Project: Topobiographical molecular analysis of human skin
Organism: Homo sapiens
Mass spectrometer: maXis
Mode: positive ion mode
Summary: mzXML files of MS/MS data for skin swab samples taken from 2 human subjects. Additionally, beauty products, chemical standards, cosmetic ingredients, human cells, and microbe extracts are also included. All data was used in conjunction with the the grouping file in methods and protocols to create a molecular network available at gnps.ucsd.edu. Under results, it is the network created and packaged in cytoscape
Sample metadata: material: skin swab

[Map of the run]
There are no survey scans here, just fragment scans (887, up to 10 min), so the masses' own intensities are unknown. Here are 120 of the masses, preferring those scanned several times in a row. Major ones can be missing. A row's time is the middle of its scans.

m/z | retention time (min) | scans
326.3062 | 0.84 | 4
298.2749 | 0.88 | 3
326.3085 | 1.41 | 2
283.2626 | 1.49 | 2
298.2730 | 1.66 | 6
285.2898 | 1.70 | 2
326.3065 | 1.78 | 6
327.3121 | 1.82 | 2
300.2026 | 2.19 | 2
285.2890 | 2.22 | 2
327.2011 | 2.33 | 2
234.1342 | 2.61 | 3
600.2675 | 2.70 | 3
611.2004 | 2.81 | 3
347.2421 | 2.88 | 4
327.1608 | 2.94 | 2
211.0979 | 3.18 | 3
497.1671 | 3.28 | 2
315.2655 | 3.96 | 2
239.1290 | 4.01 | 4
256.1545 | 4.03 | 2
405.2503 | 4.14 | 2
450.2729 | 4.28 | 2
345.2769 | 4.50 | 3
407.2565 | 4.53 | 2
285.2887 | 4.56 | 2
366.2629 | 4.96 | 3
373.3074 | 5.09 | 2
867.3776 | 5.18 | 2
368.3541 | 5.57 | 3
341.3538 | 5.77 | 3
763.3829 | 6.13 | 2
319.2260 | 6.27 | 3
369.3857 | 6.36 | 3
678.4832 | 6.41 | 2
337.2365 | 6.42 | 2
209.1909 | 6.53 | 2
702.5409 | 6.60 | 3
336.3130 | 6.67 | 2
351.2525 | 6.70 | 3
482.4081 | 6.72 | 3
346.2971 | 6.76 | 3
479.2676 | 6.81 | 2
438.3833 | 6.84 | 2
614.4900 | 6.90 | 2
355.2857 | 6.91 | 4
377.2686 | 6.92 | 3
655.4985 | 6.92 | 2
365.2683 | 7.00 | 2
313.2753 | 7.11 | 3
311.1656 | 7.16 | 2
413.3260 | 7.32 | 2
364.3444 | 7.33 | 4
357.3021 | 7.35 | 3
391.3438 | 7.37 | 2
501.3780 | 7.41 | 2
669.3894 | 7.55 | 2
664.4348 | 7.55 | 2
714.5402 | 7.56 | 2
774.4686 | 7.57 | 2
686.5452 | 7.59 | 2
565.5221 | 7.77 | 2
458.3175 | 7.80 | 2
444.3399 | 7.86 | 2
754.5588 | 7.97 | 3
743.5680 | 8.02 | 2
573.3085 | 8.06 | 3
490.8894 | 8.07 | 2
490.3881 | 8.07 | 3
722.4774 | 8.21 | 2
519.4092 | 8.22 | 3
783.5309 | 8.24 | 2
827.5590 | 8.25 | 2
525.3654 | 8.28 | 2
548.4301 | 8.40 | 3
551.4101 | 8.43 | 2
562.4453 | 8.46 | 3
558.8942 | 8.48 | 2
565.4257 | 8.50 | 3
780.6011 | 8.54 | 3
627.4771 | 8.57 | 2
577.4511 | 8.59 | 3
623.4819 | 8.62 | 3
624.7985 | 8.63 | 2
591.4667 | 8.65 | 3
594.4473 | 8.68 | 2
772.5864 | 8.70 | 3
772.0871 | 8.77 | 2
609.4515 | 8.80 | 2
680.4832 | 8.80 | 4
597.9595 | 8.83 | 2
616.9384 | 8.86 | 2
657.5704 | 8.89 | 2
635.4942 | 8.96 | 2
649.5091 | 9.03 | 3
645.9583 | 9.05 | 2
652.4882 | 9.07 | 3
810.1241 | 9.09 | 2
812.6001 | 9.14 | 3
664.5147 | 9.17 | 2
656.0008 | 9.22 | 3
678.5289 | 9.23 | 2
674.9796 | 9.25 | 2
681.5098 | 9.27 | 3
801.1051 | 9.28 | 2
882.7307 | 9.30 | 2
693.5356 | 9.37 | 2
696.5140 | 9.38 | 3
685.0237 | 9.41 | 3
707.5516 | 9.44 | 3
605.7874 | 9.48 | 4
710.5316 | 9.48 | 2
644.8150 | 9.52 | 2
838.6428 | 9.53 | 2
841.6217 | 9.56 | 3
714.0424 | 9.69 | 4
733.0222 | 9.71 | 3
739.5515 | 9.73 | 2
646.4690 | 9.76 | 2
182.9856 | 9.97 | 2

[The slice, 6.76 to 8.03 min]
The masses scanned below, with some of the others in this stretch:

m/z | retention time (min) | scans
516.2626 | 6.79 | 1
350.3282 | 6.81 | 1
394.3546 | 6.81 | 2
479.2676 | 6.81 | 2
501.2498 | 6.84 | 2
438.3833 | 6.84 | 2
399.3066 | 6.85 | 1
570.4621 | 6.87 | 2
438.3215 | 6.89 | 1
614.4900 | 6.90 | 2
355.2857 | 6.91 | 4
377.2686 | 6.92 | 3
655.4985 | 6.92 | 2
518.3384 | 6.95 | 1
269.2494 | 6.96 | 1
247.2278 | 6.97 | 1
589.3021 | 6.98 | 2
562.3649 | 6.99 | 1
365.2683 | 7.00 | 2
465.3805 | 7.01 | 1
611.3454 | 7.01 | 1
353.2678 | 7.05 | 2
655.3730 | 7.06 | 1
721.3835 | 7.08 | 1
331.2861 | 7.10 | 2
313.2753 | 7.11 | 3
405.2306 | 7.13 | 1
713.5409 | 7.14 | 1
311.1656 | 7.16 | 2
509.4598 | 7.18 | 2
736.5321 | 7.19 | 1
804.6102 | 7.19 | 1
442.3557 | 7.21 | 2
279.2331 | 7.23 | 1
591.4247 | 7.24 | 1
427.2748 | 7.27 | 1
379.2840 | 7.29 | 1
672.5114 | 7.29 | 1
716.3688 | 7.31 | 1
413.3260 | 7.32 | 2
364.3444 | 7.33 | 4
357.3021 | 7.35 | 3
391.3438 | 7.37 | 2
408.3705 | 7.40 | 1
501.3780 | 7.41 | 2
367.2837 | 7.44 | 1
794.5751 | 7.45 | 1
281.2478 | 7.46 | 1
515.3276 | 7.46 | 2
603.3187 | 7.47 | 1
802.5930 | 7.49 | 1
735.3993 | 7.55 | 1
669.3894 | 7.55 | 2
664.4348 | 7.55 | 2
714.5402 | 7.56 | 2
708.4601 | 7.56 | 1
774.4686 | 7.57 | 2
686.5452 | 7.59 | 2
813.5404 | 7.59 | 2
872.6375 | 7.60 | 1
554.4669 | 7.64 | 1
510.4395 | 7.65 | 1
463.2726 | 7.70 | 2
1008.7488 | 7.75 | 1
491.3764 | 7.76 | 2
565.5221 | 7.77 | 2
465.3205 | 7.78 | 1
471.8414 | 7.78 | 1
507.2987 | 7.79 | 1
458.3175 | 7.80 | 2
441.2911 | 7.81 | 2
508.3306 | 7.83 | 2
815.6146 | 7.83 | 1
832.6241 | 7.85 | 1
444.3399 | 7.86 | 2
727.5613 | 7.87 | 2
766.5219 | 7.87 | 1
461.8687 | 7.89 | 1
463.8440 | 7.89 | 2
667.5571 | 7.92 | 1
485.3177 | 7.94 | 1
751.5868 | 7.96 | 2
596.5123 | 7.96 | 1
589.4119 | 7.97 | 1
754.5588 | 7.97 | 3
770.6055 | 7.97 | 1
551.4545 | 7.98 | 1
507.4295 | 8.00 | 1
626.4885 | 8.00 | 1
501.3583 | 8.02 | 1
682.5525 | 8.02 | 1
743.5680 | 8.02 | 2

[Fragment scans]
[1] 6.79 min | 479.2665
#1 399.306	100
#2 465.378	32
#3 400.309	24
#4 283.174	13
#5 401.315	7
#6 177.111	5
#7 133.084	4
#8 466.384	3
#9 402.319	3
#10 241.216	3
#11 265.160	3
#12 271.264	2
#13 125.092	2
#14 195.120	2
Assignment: [M+Na]+ of C21H44O8S; a weak lead is CCCCCCCCCCCCCOCCOCCOCCOCCOS(=O)(=O)O or something close to it. Confidence 0.51. Likely class: Organic sulfuric acids and derivatives.
Assigned peaks: 399.306 C21H44NaO5+ (loss of SO3); 283.174 C12H27O7+; 177.111 C8H17O4+; 133.084 C6H13O3+

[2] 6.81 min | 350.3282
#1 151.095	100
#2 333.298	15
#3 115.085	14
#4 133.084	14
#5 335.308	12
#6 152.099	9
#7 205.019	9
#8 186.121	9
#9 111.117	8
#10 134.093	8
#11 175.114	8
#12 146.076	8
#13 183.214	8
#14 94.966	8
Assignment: [M+NH4]+ of C19H40O4; a weak lead is 2-[2-(2-tridecoxyethoxy)ethoxy]ethanol, CCCCCCCCCCCCCOCCOCCOCCO or something close to it. Confidence 0.56.
Assigned peaks: 333.298 C19H41O4+ (loss of NH3); 151.095 C6H15O4+; 111.117 C8H15+

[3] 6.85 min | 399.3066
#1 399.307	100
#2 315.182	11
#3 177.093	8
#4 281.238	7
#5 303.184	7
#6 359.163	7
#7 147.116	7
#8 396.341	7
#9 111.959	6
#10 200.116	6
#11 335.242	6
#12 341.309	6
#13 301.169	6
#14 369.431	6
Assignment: Tentative composition C21H44NaO5+. Another ion of the same compound would help confirm this.

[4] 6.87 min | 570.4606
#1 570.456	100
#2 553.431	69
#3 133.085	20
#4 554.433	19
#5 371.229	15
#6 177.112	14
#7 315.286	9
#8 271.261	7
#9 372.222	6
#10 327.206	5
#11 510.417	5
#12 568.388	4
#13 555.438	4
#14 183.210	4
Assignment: Tentative composition C29H64NO9+. Another ion of the same compound would help confirm this. Confidence 0.53.
Assigned peaks: 570.456 C29H64NO9+ (precursor); 553.431 C29H61O9+ (loss of NH3); 372.222 C15H34NO9+; 371.229 C16H35O9+; 271.261 C17H35O2+; 183.210 C13H27+; 177.112 C8H17O4+; 133.085 C6H13O3+

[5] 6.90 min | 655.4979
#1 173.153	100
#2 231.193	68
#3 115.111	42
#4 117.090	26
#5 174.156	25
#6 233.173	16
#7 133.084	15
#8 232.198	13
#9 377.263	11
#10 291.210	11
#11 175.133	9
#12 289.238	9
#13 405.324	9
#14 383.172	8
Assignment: Tentative composition C34H71O11+. Confidence 0.50.
Possible structures for C34H70O11 [M+H]+ (probability): CCCCOC(C)COC(C)COC(C)COC(C)COC(C)COC(C)COC(C)COC(C)COC(C)COC(C)CO, p=38%; something else, p=62%
Assigned peaks: 291.210 C22H27+; 289.238 C16H33O4+; 233.173 C12H25O4+; 231.193 C13H27O3+; 175.133 C9H19O3+; 173.153 C10H21O2+; 133.084 C6H13O3+; 117.090 C6H13O2+; 115.111 C7H15O+

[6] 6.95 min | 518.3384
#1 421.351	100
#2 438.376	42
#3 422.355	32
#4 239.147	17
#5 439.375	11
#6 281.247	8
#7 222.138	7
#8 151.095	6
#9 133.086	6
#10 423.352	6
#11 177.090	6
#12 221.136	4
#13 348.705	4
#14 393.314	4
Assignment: [M+NH4]+ of C23H48O9S; a weak lead is CCCCCCCCCCCCCOCCOCCOCCOCCOCCOS(=O)(=O)O or something close to it. Confidence 0.58.
Assigned peaks: 421.351 C23H49O6+ (loss of H3NO3S); 281.247 C18H33O2+; 177.090 C11H13O2+; 151.095 C6H15O4+; 133.086 C6H13O3+

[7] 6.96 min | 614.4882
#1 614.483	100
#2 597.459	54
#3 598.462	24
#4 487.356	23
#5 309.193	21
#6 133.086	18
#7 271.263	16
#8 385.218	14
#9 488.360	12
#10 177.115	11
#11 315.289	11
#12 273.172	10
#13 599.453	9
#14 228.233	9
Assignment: Tentative composition C31H68NO10+. A better scan would help confirm this. Confidence 0.53.
Assigned peaks: 614.483 C31H68NO10+ (precursor); 597.459 C31H65O10+ (loss of NH3); 315.289 C19H39O3+; 271.263 C17H35O2+; 228.233 C14H30NO+; 133.086 C6H13O3+

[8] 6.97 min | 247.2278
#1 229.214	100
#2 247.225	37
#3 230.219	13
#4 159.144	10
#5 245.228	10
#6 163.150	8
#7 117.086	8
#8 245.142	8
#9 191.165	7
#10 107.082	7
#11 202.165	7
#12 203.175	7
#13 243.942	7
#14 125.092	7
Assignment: Tentative composition C14H31O3+. A better scan would help confirm this. Confidence 0.74.
Assigned peaks: 247.225 C14H31O3+ (precursor); 229.214 C14H29O2+ (loss of H2O); 191.165 C10H23O3+ (loss of C4H8)

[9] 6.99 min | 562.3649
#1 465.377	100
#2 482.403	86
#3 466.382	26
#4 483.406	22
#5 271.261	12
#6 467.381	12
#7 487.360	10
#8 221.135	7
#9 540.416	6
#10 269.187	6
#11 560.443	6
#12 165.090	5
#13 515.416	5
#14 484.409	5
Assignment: Tentative composition C25H56NO10S+. Another ion of the same compound would help confirm this.

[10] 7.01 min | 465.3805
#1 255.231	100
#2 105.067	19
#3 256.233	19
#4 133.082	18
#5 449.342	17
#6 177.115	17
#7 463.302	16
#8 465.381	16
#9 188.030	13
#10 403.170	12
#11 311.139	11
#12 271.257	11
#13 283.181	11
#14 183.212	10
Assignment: Tentative composition C25H53O7+. A better scan would help confirm this.

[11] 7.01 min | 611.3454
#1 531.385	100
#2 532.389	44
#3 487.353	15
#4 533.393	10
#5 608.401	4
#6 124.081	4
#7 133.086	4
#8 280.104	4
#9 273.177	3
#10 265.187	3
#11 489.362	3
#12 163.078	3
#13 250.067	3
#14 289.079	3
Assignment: [M+Na]+ of C27H56O11S; a weak lead is CCCCCCCCCCCCCOCCOCCOCCOCCOCCOCCOCCOS(=O)(=O)O or something close to it. Confidence 0.57. Likely class: Organic sulfuric acids and derivatives.
Assigned peaks: 531.385 C27H56NaO8+ (loss of SO3); 487.353 C25H52NaO7+

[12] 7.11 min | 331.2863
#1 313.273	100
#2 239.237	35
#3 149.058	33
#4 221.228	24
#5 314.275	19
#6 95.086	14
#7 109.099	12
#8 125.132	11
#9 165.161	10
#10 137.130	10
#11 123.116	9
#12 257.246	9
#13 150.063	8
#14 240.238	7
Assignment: Likely formula C19H38O4 ([M+H]+, ion C19H39O4+). Confidence 0.78.
Assigned peaks: 313.273 C19H37O3+ (loss of H2O); 257.246 C16H33O2+ (loss of C3H6O2); 239.237 C16H31O+ (loss of C3H8O3); 221.228 C16H29+; 165.161 C12H21+; 125.132 C9H17+; 123.116 C9H15+; 109.099 C8H13+; 95.086 C7H11+

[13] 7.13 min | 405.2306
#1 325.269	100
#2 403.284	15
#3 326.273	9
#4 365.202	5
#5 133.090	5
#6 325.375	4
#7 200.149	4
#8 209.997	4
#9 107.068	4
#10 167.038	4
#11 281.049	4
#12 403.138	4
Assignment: Likely formula C18H38O6S ([M+Na]+, ion C18H38NaO6S+). A better scan would help confirm this. Confidence 0.83.
Possible structures for C18H38O6S [M+Na]+ (probability): 2-(2-tetradecoxyethoxy)ethyl hydrogen sulfate, CCCCCCCCCCCCCCOCCOCCOS(=O)(=O)O, p=35%; something else, p=65%
Assigned peaks: 325.269 C18H38NaO3+ (loss of SO3)

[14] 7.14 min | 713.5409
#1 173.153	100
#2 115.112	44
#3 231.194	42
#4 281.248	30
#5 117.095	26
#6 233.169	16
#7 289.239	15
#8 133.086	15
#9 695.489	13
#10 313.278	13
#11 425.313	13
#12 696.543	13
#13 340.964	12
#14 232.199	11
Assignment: Tentative composition C37H77O12+. Confidence 0.83. Likely class: Organooxygen compounds.
Possible structures for C37H76O12 [M+H]+ (probability): CCCCOCCCOCCCOCCCOCCCOCCCOCCCOCCCOCCCOCCCOCCCOCCCO, p=21%; CCCCOCC(C)OCC(C)OCC(C)OCC(C)OCC(C)OCC(C)OCC(C)OCC(C)OCC(C)OCC(C)OCC(C)O, p=20%; CCCCOC(C)COC(C)COC(C)COC(C)COC(C)COC(C)COC(C)COC(C)COC(C)COC(C)COC(C)CO, p=17%; something else, p=42%
Assigned peaks: 425.313 C21H45O8+; 289.239 C16H33O4+; 281.248 C18H33O2+; 231.194 C13H27O3+; 173.153 C10H21O2+; 133.086 C6H13O3+; 115.112 C7H15O+

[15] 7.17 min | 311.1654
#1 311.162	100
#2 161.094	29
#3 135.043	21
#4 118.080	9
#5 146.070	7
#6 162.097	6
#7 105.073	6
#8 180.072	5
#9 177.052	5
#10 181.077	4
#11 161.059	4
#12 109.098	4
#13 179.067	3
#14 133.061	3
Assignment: Tentatively Avobenzone, COc1ccc(C(=O)CC(=O)c2ccc(C(C)(C)C)cc2)cc1 (C20H22O3, [M+H]+). Confidence 0.58. Likely class: Linear 1,3-diarylpropanoids.
Possible structures for C20H22O3 [M+H]+ (probability): Avobenzone, COc1ccc(C(=O)CC(=O)c2ccc(C(C)(C)C)cc2)cc1, p=58%; something else, p=42%
Assigned peaks: 311.162 C20H23O3+ (precursor); 177.052 C10H9O3+; 161.094 C11H13O+; 161.059 C10H9O2+; 135.043 C8H7O2+

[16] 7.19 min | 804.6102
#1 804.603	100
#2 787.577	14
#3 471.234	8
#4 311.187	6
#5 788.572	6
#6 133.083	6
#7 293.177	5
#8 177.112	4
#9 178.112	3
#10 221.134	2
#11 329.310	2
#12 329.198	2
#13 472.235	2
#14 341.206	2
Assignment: Tentative composition C40H86NO14+. Confidence 0.86. Likely class: Organooxygen compounds. A better scan would help confirm this.
Assigned peaks: 804.603 C40H86NO14+ (precursor); 788.572 C39H82NO14+ (loss of CH4); 787.577 C40H83O14+ (loss of NH3); 341.206 C22H29O3+; 221.134 C17H17+; 177.112 C8H17O4+

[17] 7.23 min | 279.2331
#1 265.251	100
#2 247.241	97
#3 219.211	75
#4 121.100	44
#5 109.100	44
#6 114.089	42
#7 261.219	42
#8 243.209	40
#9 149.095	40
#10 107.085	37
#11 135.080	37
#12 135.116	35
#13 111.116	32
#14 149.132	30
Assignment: Tentative composition C18H31O2+. Confidence 0.80.
Assigned peaks: 261.219 C18H29O+ (loss of H2O); 243.209 C18H27+ (loss of 2 H2O); 219.211 C16H27+ (loss of C2H4O2); 149.132 C11H17+; 149.095 C10H13O+; 135.116 C10H15+; 135.080 C9H11O+; 121.100 C9H13+; 111.116 C8H15+; 109.100 C8H13+; 107.085 C8H11+

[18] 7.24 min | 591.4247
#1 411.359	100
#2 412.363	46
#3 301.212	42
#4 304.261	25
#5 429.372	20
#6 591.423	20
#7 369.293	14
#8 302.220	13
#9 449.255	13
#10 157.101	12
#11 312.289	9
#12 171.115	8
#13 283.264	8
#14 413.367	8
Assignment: Likely formula C35H58O7 ([M+H]+, ion C35H59O7+). A better scan would help confirm this. Confidence 0.75.
Possible structures for C35H58O7 [M+H]+ (probability): CCC(CCC(C)C1CCC2C3C(=O)C=C4CC(OC5OC(CO)C(O)C(O)C5O)CCC4(C)C3CCC12C)C(C)C, p=33%; something else, p=67%
Assigned peaks: 591.423 C35H59O7+ (precursor); 449.255 C25H37O7+; 429.372 C29H49O2+; 411.359 C29H47O+; 369.293 C22H41O4+; 301.212 C20H29O2+; 283.264 C18H35O2+; 171.115 C13H15+; 157.101 C12H13+

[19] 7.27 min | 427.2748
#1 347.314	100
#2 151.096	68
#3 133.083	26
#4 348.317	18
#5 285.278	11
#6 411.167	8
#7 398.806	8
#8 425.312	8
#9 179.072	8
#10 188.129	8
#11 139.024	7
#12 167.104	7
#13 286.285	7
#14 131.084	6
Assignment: [M+H]+ of C20H42O7S; a weak lead is 2-[2-(2-tetradecoxyethoxy)ethoxy]ethyl hydrogen sulfate, CCCCCCCCCCCCCCOCCOCCOCCOS(=O)(=O)O or something close to it. Confidence 0.52. Likely class: Organic sulfuric acids and derivatives. A better scan would help confirm this.
Assigned peaks: 347.314 C20H43O4+ (loss of SO3); 285.278 C18H37O2+; 179.072 C7H15O3S+; 167.104 C10H15O2+; 151.096 C6H15O4+; 139.024 C3H7O6+; 131.084 C10H11+

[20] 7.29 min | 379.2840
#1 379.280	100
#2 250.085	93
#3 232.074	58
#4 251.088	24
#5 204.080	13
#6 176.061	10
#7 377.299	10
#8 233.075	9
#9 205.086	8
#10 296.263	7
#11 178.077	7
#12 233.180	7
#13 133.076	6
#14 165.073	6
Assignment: Composition C21H40NaO4+; not identified further. Another ion of the same compound would help confirm this. Much of the strong signal is not assigned to this ion.

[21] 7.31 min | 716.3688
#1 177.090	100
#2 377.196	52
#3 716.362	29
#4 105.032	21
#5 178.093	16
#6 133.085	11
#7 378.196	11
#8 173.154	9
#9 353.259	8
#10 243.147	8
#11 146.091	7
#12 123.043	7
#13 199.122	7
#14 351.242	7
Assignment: Tentative composition C38H54NO12+. Another ion of the same compound would help confirm this. Confidence 0.67.
Assigned peaks: 716.362 C38H54NO12+ (precursor); 377.196 C21H29O6+; 177.090 C11H13O2+; 173.154 C10H21O2+; 133.085 C6H13O3+; 123.043 C7H7O2+; 105.032 C7H5O+

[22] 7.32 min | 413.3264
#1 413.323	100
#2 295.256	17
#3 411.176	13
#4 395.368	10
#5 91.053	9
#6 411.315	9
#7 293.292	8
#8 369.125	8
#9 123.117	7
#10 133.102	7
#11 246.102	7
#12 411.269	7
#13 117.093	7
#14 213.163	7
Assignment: Tentative composition C22H46NaO5+. Another ion of the same compound would help confirm this.

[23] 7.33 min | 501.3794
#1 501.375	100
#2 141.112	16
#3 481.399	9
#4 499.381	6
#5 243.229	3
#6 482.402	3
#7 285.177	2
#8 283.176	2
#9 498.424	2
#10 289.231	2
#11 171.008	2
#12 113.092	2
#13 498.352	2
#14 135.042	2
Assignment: Tentative composition C26H54NaO7+. Another ion of the same compound would help confirm this.

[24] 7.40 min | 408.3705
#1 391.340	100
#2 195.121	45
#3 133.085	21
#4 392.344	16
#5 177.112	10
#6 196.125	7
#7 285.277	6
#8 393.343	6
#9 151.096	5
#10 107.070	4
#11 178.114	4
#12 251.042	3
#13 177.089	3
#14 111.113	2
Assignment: [M+NH4]+ of C22H46O5; a weak lead is 2-[2-[2-(2-tetradecoxyethoxy)ethoxy]ethoxy]ethanol, CCCCCCCCCCCCCCOCCOCCOCCOCCO or something close to it. Confidence 0.59. Likely class: Organooxygen compounds.
Assigned peaks: 391.340 C22H47O5+ (loss of NH3); 195.121 C8H19O5+; 151.096 C6H15O4+; 107.070 C4H11O3+

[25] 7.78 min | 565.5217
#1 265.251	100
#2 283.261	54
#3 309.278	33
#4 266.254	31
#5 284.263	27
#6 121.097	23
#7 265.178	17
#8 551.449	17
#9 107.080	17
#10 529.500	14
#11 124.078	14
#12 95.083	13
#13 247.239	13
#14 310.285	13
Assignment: Tentative composition C36H69O4+. Confidence 0.70.
Assigned peaks: 529.500 C36H65O2+ (loss of 2 H2O); 309.278 C20H37O2+; 283.261 C18H35O2+; 265.251 C18H33O+; 265.178 C16H25O3+; 247.239 C18H31+

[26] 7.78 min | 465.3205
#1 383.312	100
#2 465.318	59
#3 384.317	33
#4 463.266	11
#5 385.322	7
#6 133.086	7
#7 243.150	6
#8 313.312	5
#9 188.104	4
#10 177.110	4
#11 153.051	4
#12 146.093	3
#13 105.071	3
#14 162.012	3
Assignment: Tentative composition C25H46NaO6+.

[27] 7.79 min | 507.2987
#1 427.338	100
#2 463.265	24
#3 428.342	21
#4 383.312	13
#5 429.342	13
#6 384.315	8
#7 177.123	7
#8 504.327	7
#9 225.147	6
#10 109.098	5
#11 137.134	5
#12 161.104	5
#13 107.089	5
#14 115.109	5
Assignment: Tentative composition C23H48NaO8S+. A better scan would help confirm this. Confidence 0.69.
Possible structures for C23H48O8S [M+Na]+ (probability): CCCCCCCCCCCCCCCOCCOCCOCCOCCOS(=O)(=O)O, p=42%; something else, p=58%
Assigned peaks: 427.338 C23H48NaO5+ (loss of SO3); 383.312 C21H44NaO4+

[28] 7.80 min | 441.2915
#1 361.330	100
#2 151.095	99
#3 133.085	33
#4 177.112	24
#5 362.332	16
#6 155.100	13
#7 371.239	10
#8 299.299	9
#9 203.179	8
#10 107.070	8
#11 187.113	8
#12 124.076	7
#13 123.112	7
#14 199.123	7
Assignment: [M+H]+ of C21H44O7S; a weak lead is 2-[2-(2-pentadecoxyethoxy)ethoxy]ethyl hydrogen sulfate, CCCCCCCCCCCCCCCOCCOCCOCCOS(=O)(=O)O or something close to it. Confidence 0.57. Likely class: Organic sulfuric acids and derivatives. A better scan would help confirm this.
Assigned peaks: 361.330 C21H45O4+ (loss of SO3); 203.179 C15H23+; 177.112 C8H17O4+; 151.095 C6H15O4+; 133.085 C6H13O3+; 107.070 C4H11O3+

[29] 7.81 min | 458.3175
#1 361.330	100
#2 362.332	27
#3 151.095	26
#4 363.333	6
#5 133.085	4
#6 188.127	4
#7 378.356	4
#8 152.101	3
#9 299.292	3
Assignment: Comes out with scan 28, and together they fit one molecule, C21H44O7S, as [M+H]+ there and [M+NH4]+ here. [M+NH4]+ of C21H44O7S; a weak lead is 2-[2-(2-pentadecoxyethoxy)ethoxy]ethyl hydrogen sulfate, CCCCCCCCCCCCCCCOCCOCCOCCOS(=O)(=O)O or something close to it. Confidence 0.63. Likely class: Organic sulfuric acids and derivatives.
Assigned peaks: 361.330 C21H45O4+ (loss of H3NO3S); 151.095 C6H15O4+; 133.085 C6H13O3+

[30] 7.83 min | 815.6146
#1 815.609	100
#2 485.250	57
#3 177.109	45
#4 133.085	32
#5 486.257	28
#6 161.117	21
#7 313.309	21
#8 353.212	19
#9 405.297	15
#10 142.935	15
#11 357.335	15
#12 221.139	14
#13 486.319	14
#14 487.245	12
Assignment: Tentative composition C42H87O14+. Another ion of the same compound would help confirm this.

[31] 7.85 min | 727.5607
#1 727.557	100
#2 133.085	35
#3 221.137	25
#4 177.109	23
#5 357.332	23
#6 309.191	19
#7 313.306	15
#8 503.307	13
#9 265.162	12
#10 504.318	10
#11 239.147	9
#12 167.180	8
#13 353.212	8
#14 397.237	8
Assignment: Tentative composition C38H79O12+. Confidence 0.58.
Possible structures for C38H78O12 [M+H]+ (probability): CCCCCCCCCCCCCCCCOCCOCCOCCOCCOCCOCCOCCOCCOCCOCCOCCO, p=31%; something else, p=69%
Assigned peaks: 727.557 C38H79O12+ (precursor); 503.307 C22H47O12+; 357.332 C22H45O3+; 313.306 C20H41O2+; 309.191 C14H29O7+; 265.162 C12H25O6+; 239.147 C10H23O6+; 221.137 C10H21O5+; 177.109 C8H17O4+; 167.180 C12H23+; 133.085 C6H13O3+

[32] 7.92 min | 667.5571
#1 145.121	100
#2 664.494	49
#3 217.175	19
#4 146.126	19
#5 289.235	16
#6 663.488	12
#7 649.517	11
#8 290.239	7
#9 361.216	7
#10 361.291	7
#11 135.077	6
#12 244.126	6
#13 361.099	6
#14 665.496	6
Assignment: Tentative composition C36H76NO9+. What was isolated is the M+1 isotope of that ion. Confidence 0.51.

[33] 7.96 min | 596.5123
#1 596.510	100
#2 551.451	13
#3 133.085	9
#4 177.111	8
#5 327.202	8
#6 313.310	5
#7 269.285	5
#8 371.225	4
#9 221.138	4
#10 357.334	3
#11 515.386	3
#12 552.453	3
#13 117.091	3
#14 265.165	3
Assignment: Tentative composition C32H70NO8+. Confidence 0.58.
Possible structures for C32H66O8 [M+NH4]+ (probability): CCCCCCCCCCCCCCCCCCOCCOCCOCCOCCOCCOCCOCCO, p=37%; something else, p=63%
Assigned peaks: 596.510 C32H70NO8+ (precursor); 551.451 C30H63O8+ (loss of C2H7N); 313.310 C20H41O2+; 269.285 C18H37O+; 265.165 C12H25O6+; 117.091 C6H13O2+

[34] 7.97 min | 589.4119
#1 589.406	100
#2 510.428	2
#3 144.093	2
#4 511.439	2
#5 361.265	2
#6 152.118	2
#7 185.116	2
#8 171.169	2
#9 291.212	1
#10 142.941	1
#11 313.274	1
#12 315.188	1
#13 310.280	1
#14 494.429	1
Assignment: Tentative composition C30H62KO8+. Another ion of the same compound would help confirm this.

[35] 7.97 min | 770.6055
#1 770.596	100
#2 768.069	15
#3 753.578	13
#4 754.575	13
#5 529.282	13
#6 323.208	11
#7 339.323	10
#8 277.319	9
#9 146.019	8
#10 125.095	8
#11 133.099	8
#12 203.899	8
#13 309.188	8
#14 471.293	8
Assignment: Tentative composition C40H84NO12+. A better scan would help confirm this.

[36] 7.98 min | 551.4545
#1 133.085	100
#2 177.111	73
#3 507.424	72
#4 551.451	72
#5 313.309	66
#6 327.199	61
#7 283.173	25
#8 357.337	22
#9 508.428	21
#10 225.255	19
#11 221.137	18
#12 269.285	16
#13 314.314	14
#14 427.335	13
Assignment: Tentative composition C30H63O8+. A better scan would help confirm this. Confidence 0.69.
Possible structures for C30H62O8 [M+H]+ (probability): CCCCCCCCCCCCCCCCOCCOCCOCCOCCOCCOCCOCCO, p=23%; CCCCCCCCC(CCCCCC)COCCOCCOCCOCCOCCOCCOCCO, p=5%; CC(C)(C)OCCCCCCCCCCCCCCOCCOCCOCCOCCOCCOCCO, p=3%; something else, p=69%
Assigned peaks: 551.451 C30H63O8+ (precursor); 507.424 C28H59O7+ (loss of C2H4O); 357.337 C22H45O3+; 327.199 C14H31O8+; 313.309 C20H41O2+; 283.173 C12H27O7+; 269.285 C18H37O+; 225.255 C16H33+

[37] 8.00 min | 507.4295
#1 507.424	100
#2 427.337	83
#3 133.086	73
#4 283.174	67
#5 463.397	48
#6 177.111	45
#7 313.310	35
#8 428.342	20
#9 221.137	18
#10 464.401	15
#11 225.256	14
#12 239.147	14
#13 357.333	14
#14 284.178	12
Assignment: Tentative composition C28H59O7+. Another ion of the same compound would help confirm this. Confidence 0.53.
Assigned peaks: 507.424 C28H59O7+ (precursor); 463.397 C26H55O6+ (loss of C2H4O); 427.337 C25H47O5+; 357.333 C22H45O3+; 313.310 C20H41O2+; 283.174 C12H27O7+; 239.147 C10H23O6+; 225.256 C16H33+

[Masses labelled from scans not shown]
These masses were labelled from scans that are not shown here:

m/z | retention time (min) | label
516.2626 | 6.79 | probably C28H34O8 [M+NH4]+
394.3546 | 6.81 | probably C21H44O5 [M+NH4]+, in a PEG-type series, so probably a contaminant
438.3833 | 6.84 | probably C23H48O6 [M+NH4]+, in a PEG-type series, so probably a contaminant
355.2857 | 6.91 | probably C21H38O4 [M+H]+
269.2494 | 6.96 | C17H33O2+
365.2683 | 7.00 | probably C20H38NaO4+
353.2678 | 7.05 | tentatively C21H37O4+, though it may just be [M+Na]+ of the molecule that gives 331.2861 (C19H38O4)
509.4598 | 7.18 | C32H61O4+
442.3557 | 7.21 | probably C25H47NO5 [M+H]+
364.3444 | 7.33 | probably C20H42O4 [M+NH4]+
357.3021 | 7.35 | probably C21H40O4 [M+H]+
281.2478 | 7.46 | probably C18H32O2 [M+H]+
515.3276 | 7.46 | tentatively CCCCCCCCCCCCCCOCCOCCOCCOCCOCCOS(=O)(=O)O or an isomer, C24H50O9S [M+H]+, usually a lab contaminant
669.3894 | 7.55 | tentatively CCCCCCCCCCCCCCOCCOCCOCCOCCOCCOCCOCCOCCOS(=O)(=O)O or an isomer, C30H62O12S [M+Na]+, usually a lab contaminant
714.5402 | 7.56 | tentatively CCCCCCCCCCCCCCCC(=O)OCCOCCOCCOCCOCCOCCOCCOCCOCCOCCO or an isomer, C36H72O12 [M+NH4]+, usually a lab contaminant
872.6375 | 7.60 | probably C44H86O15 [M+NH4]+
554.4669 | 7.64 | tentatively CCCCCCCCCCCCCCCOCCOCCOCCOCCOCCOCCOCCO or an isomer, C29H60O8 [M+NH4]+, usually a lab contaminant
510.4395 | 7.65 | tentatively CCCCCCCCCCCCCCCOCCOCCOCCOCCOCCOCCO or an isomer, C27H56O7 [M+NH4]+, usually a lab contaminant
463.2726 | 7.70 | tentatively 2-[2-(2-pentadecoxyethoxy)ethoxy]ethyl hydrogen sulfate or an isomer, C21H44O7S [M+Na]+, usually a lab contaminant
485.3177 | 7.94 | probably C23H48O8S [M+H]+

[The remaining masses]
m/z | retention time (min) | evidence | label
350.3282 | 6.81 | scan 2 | tentatively 2-[2-(2-tridecoxyethoxy)ethoxy]ethanol or an isomer, C19H40O4 [M+NH4]+, usually a lab contaminant
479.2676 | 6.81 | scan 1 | tentatively CCCCCCCCCCCCCOCCOCCOCCOCCOS(=O)(=O)O or an isomer, C21H44O8S [M+Na]+, usually a lab contaminant
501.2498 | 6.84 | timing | probably [M+2Na-H]+ of the molecule that gives 479.2676 (tentatively CCCCCCCCCCCCCOCCOCCOCCOCCOS(=O)(=O)O or an isomer), usually a lab contaminant
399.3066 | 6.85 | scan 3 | tentatively C21H44NaO5+
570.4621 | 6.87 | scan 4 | tentatively C29H64NO9+, in a PEG-type series, so probably a contaminant
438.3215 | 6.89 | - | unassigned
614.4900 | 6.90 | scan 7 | tentatively C31H68NO10+, in a PEG-type series, so probably a contaminant
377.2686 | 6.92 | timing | probably [M+Na]+ of the molecule that gives 355.2857 (C21H38O4)
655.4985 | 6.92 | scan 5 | tentatively C34H71O11+
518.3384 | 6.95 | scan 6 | tentatively CCCCCCCCCCCCCOCCOCCOCCOCCOCCOS(=O)(=O)O or an isomer, C23H48O9S [M+NH4]+, usually a lab contaminant
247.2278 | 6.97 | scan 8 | tentatively C14H31O3+
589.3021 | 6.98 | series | probably a PEG-type polymer or detergent, one of a series 44.026 Da apart in neutral mass
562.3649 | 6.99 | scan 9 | tentatively C25H56NO10S+
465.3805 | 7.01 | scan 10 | tentatively C25H53O7+
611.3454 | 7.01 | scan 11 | tentatively CCCCCCCCCCCCCOCCOCCOCCOCCOCCOCCOCCOS(=O)(=O)O or an isomer, C27H56O11S [M+Na]+, usually a lab contaminant
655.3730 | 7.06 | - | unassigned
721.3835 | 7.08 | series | probably a PEG-type polymer or detergent, one of a series 44.026 Da apart in neutral mass
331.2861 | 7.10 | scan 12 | probably C19H38O4 [M+H]+
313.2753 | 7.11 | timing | probably [M+H-H2O]+ of the molecule that gives 331.2861 (C19H38O4)
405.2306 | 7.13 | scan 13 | probably C18H38O6S [M+Na]+
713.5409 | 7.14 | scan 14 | tentatively C37H77O12+
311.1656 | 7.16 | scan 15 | tentatively Avobenzone, C20H22O3 [M+H]+
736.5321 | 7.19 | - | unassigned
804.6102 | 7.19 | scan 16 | tentatively C40H86NO14+
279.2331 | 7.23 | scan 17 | tentatively C18H31O2+
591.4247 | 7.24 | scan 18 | probably C35H58O7 [M+H]+
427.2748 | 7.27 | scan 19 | tentatively 2-[2-(2-tetradecoxyethoxy)ethoxy]ethyl hydrogen sulfate or an isomer, C20H42O7S [M+H]+, usually a lab contaminant
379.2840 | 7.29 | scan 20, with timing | probably [M+Na]+ of the molecule that gives 357.3021 (C21H40O4)
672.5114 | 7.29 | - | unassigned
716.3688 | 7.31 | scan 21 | tentatively C38H54NO12+
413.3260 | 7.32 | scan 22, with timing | probably [M+Na]+ of the molecule that gives 408.3705 (C22H46O5), usually a lab contaminant
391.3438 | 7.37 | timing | probably [M+H]+ of the molecule that gives 408.3705 (C22H46O5), usually a lab contaminant
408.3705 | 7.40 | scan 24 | tentatively 2-[2-[2-(2-tetradecoxyethoxy)ethoxy]ethoxy]ethanol or an isomer, C22H46O5 [M+NH4]+, usually a lab contaminant
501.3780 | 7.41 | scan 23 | tentatively C26H54NaO7+
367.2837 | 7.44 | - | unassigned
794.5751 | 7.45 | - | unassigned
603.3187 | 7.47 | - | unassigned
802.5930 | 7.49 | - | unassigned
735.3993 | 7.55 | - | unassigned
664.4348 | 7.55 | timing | probably [M+NH4]+ of the molecule that gives 669.3894 (C30H62O12S), usually a lab contaminant
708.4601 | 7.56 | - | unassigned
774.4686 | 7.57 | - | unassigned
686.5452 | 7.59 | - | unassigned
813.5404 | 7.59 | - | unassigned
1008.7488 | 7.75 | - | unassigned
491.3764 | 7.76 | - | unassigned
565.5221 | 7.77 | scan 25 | tentatively C36H69O4+
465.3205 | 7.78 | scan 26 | tentatively C25H46NaO6+
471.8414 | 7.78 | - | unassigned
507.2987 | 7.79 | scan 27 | tentatively C23H48NaO8S+
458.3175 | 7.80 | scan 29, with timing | probably [M+NH4]+ of the molecule that gives 441.2911 (C21H44O7S), usually a lab contaminant
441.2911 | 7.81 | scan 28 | tentatively 2-[2-(2-pentadecoxyethoxy)ethoxy]ethyl hydrogen sulfate or an isomer, C21H44O7S [M+H]+, usually a lab contaminant
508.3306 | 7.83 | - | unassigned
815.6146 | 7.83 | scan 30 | tentatively C42H87O14+
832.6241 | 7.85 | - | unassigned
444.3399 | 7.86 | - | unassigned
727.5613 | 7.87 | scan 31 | tentatively C38H79O12+
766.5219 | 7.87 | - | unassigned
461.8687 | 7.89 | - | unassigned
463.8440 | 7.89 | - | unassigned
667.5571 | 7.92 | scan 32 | perhaps an isotope peak of C36H76NO9+
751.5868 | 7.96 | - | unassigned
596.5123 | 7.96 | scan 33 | tentatively C32H70NO8+
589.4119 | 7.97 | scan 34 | tentatively C30H62KO8+
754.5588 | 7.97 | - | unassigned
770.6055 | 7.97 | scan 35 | tentatively C40H84NO12+
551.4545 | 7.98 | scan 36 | tentatively C30H63O8+
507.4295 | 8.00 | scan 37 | tentatively C28H59O7+
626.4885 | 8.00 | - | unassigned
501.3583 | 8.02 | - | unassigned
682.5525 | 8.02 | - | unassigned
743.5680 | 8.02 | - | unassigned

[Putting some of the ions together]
- At 6.81 min, 2 masses probably come from one molecule, tentatively CCCCCCCCCCCCCOCCOCCOCCOCCOS(=O)(=O)O or an isomer (C21H44O8S), usually a lab contaminant: 479.2676 [M+Na]+ and 501.2498 [M+2Na-H]+.
- At 6.91 min, 2 masses probably come from one molecule, C21H38O4: 355.2857 [M+H]+ and 377.2686 [M+Na]+.
- At 7.10 min, 2 masses probably come from one molecule, C19H38O4: 331.2861 [M+H]+ and 313.2753 [M+H-H2O]+.
- At 7.35 min, 2 masses probably come from one molecule, C21H40O4: 357.3021 [M+H]+ and 379.2840 [M+Na]+.
- At 7.40 min, 3 masses probably come from one molecule, tentatively 2-[2-[2-(2-tetradecoxyethoxy)ethoxy]ethoxy]ethanol or an isomer (C22H46O5), usually a lab contaminant: 408.3705 [M+NH4]+, 391.3438 [M+H]+ and 413.3260 [M+Na]+.
- At 7.55 min, 2 masses probably come from one molecule, tentatively CCCCCCCCCCCCCCOCCOCCOCCOCCOCCOCCOCCOCCOS(=O)(=O)O or an isomer (C30H62O12S), usually a lab contaminant: 669.3894 [M+Na]+ and 664.4348 [M+NH4]+.
- At 7.81 min, 2 masses probably come from one molecule, tentatively 2-[2-(2-pentadecoxyethoxy)ethoxy]ethyl hydrogen sulfate or an isomer (C21H44O7S), usually a lab contaminant: 441.2911 [M+H]+ and 458.3175 [M+NH4]+.